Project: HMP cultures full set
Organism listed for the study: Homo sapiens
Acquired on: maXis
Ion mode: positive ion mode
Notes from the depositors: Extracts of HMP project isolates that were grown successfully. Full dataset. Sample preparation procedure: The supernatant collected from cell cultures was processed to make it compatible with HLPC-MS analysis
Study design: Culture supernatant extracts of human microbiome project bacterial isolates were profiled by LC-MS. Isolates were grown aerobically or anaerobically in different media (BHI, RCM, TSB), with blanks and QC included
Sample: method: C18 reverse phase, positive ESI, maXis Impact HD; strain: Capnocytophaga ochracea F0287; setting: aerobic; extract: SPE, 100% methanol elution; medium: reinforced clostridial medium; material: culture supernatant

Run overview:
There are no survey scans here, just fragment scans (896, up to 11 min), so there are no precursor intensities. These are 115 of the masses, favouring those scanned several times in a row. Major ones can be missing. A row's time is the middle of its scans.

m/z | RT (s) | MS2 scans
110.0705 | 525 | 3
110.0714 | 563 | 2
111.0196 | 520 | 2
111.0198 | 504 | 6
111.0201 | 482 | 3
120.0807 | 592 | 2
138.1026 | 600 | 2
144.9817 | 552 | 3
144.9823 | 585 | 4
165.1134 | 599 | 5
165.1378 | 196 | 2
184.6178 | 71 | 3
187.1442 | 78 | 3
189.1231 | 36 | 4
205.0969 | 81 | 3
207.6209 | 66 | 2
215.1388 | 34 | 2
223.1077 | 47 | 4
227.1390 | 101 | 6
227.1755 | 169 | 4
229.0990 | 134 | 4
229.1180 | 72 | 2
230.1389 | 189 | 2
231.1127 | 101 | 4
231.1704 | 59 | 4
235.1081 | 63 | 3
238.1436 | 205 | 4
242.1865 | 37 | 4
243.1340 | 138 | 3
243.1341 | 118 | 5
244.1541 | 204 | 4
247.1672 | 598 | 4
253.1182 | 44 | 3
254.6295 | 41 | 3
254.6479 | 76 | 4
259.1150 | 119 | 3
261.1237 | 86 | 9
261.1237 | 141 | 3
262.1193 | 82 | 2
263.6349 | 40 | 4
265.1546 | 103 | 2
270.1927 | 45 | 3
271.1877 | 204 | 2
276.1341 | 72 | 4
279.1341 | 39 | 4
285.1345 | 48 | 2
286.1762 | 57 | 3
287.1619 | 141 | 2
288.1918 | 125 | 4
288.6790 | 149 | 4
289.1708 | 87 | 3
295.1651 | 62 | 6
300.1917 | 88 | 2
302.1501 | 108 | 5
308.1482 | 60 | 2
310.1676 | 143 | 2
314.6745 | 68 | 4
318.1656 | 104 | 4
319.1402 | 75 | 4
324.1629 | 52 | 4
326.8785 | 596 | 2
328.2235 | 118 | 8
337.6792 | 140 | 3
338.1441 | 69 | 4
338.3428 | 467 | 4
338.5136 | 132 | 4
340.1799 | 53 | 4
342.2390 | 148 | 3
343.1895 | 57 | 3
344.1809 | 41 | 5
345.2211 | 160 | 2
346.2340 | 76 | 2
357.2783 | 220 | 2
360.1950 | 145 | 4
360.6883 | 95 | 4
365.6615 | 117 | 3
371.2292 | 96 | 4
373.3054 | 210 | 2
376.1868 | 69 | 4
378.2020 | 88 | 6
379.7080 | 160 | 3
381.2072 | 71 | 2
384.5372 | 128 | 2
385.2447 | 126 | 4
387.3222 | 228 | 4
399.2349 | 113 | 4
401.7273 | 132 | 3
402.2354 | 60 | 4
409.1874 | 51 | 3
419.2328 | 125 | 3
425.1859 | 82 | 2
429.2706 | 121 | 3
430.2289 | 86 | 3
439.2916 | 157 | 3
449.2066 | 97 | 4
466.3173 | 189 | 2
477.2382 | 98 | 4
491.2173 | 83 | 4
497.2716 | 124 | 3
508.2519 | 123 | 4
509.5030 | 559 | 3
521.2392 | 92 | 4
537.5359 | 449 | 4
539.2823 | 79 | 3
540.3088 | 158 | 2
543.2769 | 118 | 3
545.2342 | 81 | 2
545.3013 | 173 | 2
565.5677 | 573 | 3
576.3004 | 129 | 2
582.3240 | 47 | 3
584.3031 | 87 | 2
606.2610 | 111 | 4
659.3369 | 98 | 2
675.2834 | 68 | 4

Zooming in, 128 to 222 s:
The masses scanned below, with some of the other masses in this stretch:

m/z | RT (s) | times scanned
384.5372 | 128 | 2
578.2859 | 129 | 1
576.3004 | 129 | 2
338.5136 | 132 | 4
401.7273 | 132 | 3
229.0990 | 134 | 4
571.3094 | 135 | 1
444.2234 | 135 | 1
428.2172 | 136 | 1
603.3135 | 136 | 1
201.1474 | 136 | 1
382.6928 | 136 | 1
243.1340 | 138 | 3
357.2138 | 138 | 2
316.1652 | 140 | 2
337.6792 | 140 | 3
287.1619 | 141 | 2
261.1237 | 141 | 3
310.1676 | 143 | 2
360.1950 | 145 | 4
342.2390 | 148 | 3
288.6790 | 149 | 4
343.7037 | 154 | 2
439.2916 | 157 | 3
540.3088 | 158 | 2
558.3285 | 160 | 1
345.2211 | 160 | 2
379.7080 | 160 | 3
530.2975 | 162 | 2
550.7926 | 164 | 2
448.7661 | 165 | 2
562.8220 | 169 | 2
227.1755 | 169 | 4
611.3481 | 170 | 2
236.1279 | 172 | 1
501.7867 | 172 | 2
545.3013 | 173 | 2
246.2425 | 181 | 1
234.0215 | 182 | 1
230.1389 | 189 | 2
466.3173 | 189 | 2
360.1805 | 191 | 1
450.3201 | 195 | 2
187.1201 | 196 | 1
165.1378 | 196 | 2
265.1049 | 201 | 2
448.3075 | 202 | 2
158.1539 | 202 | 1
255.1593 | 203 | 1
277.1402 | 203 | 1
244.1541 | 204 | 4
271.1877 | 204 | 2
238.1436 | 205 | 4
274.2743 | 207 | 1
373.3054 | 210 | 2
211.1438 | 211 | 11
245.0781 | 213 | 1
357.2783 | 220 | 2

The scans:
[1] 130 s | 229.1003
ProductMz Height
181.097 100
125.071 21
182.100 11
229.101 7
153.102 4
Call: [M+H]+ of C10H16N2O2S; a weak lead is cyclo(methionylpropyl), CSCCC1NC(=O)C2CCCN2C1=O or something close to it. Confidence 0.60.
Assigned peaks:
  229.101: C10H17N2O2S+ precursor
  181.097: C9H13N2O2+
  125.071: C6H9N2O+

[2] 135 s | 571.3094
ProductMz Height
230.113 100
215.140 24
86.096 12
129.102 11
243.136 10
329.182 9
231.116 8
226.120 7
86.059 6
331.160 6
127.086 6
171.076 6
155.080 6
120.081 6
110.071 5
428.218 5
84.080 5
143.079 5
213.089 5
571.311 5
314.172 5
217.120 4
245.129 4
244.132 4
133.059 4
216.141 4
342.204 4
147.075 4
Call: Best ion formula, uncertain: C25H43N6O9+. Confidence 0.57.
Ranked candidates for C25H42N6O9 [M+H]+:
  0.29 CCC(C)C(NC(=O)C(N)CCC(=O)O)C(=O)NC(C(=O)N1CCCC1C(=O)NC(CC(N)=O)C(=O)O)C(C)C
  0.71 something else
Assigned peaks:
  571.311: C25H43N6O9+ precursor
  428.218: C23H30N3O5+
  331.160: C13H23N4O6+
  245.129: C14H17N2O2+
  230.113: C9H16N3O4+
  215.140: C10H19N2O3+
  171.076: C7H11N2O3+
  129.102: C6H13N2O+
  127.086: C6H11N2O+
  110.071: C5H8N3+
  86.096: C5H12N+
  86.059: C4H8NO+
  84.080: C5H10N+

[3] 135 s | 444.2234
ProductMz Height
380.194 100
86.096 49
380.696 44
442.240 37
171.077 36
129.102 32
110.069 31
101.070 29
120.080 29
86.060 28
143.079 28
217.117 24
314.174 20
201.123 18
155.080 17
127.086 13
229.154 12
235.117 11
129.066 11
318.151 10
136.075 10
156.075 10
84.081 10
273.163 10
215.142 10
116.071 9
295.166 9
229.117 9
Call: Low-mass fragments fit 129.102 C6H13N2O+, 116.071 C5H10NO2+, 101.070 C4H9N2O+, 86.096 C5H12N+, 86.060 C4H8NO+, 84.081 C5H10N+. Possible markers: 86.096 (leucine or isoleucine immonium). Formula: undetermined. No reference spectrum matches.

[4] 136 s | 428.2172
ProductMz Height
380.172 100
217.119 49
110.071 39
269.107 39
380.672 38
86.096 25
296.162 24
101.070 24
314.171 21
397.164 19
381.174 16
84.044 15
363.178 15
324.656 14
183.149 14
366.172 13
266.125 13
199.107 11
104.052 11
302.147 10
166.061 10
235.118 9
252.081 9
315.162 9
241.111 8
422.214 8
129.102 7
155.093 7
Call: Low-mass fragments fit 101.070 C4H9N2O+, 86.096 C5H12N+. Possible markers: 86.096 (leucine or isoleucine immonium). Formula: undetermined. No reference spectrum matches.

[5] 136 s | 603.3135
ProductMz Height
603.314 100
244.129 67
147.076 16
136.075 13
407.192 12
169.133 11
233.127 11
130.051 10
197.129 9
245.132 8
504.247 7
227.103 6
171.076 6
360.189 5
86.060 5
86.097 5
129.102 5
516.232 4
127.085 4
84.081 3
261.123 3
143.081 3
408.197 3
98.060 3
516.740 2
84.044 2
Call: Likely CC(C)C(N)C(=O)N1CCCC1C(=O)NC(Cc1ccc(O)cc1)C(=O)N1CCCC1C(=O)NC(CCC(N)=O)C(=O)O or a close isomer (C29H42N6O8, [M+H]+). Confidence 0.75. Class: Polypeptides.
Assigned peaks:
  516.232: C26H34N3O8+
  407.192: C19H27N4O6+
  261.123: C14H17N2O3+
  244.129: C10H18N3O4+
  233.127: C13H17N2O2+
  197.129: C10H17N2O2+
  171.076: C7H11N2O3+
  169.133: C9H17N2O+
  147.076: C5H11N2O3+
  143.081: C6H11N2O2+
  136.075: C8H10NO+
  130.051: C5H8NO3+
  129.102: C6H13N2O+
  127.085: C6H11N2O+
  86.097: C5H12N+
  86.060: C4H8NO+
  84.081: C5H10N+

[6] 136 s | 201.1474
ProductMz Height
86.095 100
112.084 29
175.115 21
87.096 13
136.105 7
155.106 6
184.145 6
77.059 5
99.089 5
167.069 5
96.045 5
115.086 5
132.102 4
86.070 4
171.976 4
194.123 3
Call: Low-mass fragments fit 77.059 C3H9O2+. Formula: undetermined. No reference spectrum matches.

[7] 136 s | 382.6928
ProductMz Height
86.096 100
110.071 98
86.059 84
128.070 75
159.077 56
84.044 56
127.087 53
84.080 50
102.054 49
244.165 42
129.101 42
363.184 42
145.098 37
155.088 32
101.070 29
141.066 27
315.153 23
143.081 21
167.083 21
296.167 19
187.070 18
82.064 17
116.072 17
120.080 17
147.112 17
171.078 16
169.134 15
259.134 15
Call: Low-mass fragments fit 169.134 C9H17N2O+, 102.054 C4H8NO2+, 101.070 C4H9N2O+, 86.096 C5H12N+, 86.059 C4H8NO+, 84.080 C5H10N+, 84.044 C4H6NO+. Possible markers: 86.096 (leucine or isoleucine immonium), 84.080 (lysine or pipecolate immonium), 84.044 (glutamate or glutamine fragment). Formula: undetermined. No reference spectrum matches.

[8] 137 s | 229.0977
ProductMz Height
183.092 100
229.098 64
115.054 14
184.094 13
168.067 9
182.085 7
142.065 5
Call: Likely CC1=NC(C(=O)O)Cc2c1[nH]c1ccccc21 (C13H12N2O2, [M+H]+). Confidence 0.72.
Ranked candidates for C13H12N2O2 [M+H]+:
  0.72 CC1=NC(C(=O)O)Cc2c1[nH]c1ccccc21
  0.28 something else
Assigned peaks:
  229.098: C13H13N2O2+ precursor
  183.092: C12H11N2+
  142.065: C10H8N+
  115.054: C9H7+

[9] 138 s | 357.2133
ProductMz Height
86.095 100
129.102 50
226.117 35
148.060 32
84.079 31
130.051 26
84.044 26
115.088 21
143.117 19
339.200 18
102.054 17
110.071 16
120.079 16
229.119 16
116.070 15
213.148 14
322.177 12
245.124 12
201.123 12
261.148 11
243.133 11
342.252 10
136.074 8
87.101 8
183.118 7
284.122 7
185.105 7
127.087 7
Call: Likely formula C16H28N4O5 ([M+H]+, ion C16H29N4O5+). Confidence 0.81.
Assigned peaks:
  339.200: C16H27N4O4+
  322.177: C16H24N3O4+
  284.122: C12H18N3O5+
  261.148: C14H19N3O2+•
  245.124: C9H17N4O4+
  243.133: C11H19N2O4+
  229.119: C10H17N2O4+
  226.117: C10H16N3O3+
  213.148: C12H21O3+
  201.123: C9H17N2O3+
  185.105: C12H13N2+
  148.060: C5H10NO4+
  143.117: C7H15N2O+
  136.074: C8H10NO+
  130.051: C8H6N2+•
  129.102: C6H13N2O+
  127.087: C6H11N2O+
  116.070: C5H10NO2+
  110.071: C5H8N3+
  102.054: C4H8NO2+
  86.095: C5H12N+
  84.079: C5H10N+
  84.044: C4H6NO+

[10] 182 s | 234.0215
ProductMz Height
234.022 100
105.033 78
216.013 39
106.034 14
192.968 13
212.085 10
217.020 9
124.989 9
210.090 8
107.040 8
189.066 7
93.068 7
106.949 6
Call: Best ion formula, uncertain: C11H8NO3S+. This spectrum alone may not be enough to confirm it.

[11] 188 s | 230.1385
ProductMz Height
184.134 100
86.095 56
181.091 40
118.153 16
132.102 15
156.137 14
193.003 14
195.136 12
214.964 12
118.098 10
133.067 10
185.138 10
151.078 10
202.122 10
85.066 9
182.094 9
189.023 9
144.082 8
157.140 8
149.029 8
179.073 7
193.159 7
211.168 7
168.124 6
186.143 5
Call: Likely formula C11H19NO4 ([M+H]+, ion C11H20NO4+). Some main peaks are unassigned, so the spectrum may be mixed.

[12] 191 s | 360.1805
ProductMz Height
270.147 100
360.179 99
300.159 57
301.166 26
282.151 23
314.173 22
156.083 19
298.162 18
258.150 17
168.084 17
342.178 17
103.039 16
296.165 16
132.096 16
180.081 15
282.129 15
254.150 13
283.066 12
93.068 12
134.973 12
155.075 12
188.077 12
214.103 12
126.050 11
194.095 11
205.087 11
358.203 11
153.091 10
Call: Best ion formula, uncertain: C20H26NO5+. Confidence 0.83.
Assigned peaks:
  360.179: C20H26NO5+ precursor
  314.173: C19H24NO3+
  301.166: C18H23NO3+•
  300.159: C18H22NO3+
  296.165: C19H22NO2+
  270.147: C17H20NO2+
  254.150: C14H22O4+•
  205.087: C12H13O3+
  194.095: C14H12N+
  180.081: C13H10N+
  153.091: C9H13O2+
  103.039: C4H7O3+

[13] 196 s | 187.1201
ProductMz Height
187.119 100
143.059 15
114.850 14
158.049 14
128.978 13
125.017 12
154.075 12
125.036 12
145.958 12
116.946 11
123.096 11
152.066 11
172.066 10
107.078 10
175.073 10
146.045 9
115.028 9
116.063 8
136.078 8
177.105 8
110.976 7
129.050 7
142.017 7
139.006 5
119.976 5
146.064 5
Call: The ion is C10H16N2Na+. Another ion of the same compound would help confirm this. Some main peaks are unassigned, so the spectrum may be mixed.

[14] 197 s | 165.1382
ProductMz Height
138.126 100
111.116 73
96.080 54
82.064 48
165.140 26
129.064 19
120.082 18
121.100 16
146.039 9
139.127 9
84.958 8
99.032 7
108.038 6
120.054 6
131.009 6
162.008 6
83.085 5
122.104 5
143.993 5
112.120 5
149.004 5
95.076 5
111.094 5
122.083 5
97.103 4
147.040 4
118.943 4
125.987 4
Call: Likely formula C10H16N2 ([M+H]+, ion C10H17N2+). A better scan would help confirm this. Confidence 0.80.
Assigned peaks:
  121.100: C9H13+
  111.116: C8H15+
  96.080: C6H10N+
  83.085: C6H11+
  82.064: C5H8N+

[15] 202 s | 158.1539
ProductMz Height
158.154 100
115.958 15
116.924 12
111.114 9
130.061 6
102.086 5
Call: Best ion formula, uncertain: C9H20NO+.

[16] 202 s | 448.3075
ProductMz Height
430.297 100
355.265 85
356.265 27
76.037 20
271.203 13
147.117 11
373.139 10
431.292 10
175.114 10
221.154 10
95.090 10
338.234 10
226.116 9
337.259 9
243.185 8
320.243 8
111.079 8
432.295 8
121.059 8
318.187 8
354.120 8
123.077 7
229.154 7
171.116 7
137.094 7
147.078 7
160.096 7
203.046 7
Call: Best ion formula, uncertain: C26H42NO5+. Confidence 0.84. Class: Steroids and steroid derivatives.
Assigned peaks:
  430.297: C26H40NO4+
  355.265: C24H35O2+
  320.243: C16H34NO5+
  271.203: C19H27O+
  221.154: C14H21O2+
  171.116: C13H15+
  160.096: C7H14NO3+
  147.117: C11H15+
  111.079: C7H11O+

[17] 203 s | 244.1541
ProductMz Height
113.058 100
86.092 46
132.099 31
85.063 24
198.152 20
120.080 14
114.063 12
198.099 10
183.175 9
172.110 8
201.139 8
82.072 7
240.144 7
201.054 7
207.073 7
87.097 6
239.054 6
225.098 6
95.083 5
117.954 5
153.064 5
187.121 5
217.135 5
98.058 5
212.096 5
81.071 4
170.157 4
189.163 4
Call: The ion is C12H22NO4+. A better scan would help confirm this.

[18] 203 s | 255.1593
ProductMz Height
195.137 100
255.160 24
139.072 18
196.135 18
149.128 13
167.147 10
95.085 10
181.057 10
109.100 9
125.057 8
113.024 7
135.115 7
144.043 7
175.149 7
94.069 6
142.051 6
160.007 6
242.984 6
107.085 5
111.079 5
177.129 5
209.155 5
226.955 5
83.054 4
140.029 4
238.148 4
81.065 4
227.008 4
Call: Likely formula C14H22O4 ([M+H]+, ion C14H23O4+). Confidence 0.76.
Assigned peaks:
  255.160: C14H23O4+ precursor
  195.137: C12H19O2+
  135.115: C10H15+
  113.024: C5H5O3+
  107.085: C8H11+
  95.085: C7H11+

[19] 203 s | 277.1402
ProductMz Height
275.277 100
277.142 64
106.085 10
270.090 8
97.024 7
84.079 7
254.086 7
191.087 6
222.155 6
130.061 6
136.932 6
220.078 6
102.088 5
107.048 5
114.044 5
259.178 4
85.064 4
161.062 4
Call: Elutes with scan 18, and together they fit one molecule, C14H22O4, as [M+H]+ there and [M+Na]+ here. The ion is then C14H22NaO4+.

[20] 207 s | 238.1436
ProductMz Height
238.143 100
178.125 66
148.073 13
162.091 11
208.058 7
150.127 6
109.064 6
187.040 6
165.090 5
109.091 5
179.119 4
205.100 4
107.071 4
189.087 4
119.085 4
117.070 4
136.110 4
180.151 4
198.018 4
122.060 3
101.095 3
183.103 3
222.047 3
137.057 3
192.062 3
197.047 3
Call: The ion is C13H20NO3+. A better scan would help confirm this.

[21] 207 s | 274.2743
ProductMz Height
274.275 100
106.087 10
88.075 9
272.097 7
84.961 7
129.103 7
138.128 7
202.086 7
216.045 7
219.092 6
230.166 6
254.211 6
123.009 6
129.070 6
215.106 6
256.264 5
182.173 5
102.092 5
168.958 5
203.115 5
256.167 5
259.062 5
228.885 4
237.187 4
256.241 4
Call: The ion is C16H36NO2+.

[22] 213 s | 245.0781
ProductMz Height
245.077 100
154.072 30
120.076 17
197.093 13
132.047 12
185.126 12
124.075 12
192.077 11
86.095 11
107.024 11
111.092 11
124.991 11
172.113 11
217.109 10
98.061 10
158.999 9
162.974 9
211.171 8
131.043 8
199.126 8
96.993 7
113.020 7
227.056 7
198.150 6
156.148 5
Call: Low-mass fragments fit 111.092 C6H11N2+, 98.061 C5H8NO+, 86.095 C5H12N+. Possible markers: 86.095 (leucine or isoleucine immonium). Formula: undetermined. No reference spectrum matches.

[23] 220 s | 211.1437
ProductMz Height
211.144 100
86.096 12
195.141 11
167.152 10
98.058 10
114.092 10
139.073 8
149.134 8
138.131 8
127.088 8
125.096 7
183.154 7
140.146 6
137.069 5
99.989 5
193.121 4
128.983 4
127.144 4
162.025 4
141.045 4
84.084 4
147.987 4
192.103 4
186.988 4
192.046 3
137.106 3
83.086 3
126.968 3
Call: [M+H]+ of C11H18N2O2; a weak lead is Cyclo(proline-leucine), CC(C)CC1NC(=O)C2CCCN2C1=O or something close to it.

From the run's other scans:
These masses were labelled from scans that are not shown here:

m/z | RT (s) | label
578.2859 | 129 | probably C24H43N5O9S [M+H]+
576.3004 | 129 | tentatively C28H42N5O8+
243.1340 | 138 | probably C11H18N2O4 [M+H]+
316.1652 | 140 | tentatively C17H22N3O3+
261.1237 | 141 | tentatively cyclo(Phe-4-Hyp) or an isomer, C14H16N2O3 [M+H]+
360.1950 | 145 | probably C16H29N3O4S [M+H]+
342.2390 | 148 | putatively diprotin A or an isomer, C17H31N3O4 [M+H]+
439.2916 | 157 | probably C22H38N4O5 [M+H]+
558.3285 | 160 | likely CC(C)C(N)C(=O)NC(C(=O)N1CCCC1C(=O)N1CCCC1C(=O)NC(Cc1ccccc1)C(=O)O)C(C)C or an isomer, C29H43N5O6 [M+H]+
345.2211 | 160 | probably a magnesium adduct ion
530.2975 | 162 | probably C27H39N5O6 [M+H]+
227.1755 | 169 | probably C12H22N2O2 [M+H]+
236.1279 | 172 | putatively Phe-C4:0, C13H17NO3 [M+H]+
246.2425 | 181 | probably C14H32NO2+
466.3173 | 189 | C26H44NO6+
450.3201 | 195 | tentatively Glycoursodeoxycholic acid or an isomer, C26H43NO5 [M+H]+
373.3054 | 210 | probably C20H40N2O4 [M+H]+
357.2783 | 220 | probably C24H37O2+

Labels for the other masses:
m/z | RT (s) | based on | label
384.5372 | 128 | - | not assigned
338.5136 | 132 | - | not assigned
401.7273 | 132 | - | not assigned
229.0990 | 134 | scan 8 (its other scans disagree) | likely CC1=NC(C(=O)O)Cc2c1[nH]c1ccccc21, C13H12N2O2 [M+H]+
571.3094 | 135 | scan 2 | tentatively C25H43N6O9+
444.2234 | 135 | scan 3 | not assigned
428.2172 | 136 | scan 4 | not assigned
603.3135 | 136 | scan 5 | likely CC(C)C(N)C(=O)N1CCCC1C(=O)NC(Cc1ccc(O)cc1)C(=O)N1CCCC1C(=O)NC(CCC(N)=O)C(=O)O or an isomer, C29H42N6O8 [M+H]+
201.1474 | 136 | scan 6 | not assigned
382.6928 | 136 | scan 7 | not assigned
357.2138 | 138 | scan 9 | probably C16H28N4O5 [M+H]+
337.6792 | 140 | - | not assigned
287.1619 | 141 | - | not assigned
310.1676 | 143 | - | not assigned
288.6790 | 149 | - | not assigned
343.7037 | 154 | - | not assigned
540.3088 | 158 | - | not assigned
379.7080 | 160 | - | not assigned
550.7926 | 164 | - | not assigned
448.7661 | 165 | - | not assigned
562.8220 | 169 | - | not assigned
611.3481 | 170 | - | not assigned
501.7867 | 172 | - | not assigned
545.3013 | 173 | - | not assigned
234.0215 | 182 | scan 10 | tentatively C11H8NO3S+
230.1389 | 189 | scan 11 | probably C11H19NO4 [M+H]+ (the spectrum may be mixed)
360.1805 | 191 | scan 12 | tentatively C20H26NO5+
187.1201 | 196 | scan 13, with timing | probably [M+Na]+ of the molecule that gives 165.1378 (C10H16N2)
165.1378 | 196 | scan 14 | probably C10H16N2 [M+H]+
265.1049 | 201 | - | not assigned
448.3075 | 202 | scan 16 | tentatively C26H42NO5+
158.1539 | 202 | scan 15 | tentatively C9H20NO+
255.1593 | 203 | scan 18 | probably C14H22O4 [M+H]+
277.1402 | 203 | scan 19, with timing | probably [M+Na]+ of the molecule that gives 255.1593 (C14H22O4)
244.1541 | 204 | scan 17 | probably C12H22NO4+
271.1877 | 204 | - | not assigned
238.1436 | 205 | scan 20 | probably C13H20NO3+
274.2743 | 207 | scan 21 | probably C16H36NO2+
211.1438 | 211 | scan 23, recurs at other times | tentatively Cyclo(proline-leucine) or an isomer, C11H18N2O2 [M+H]+ (perhaps background, or a peak's tail)
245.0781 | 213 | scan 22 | not assigned

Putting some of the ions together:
- At 196 s, 2 masses probably come from one molecule, C10H16N2: 165.1378 [M+H]+ and 187.1201 [M+Na]+.
- At 203 s, 2 masses probably come from one molecule, C14H22O4: 255.1593 [M+H]+ and 277.1402 [M+Na]+.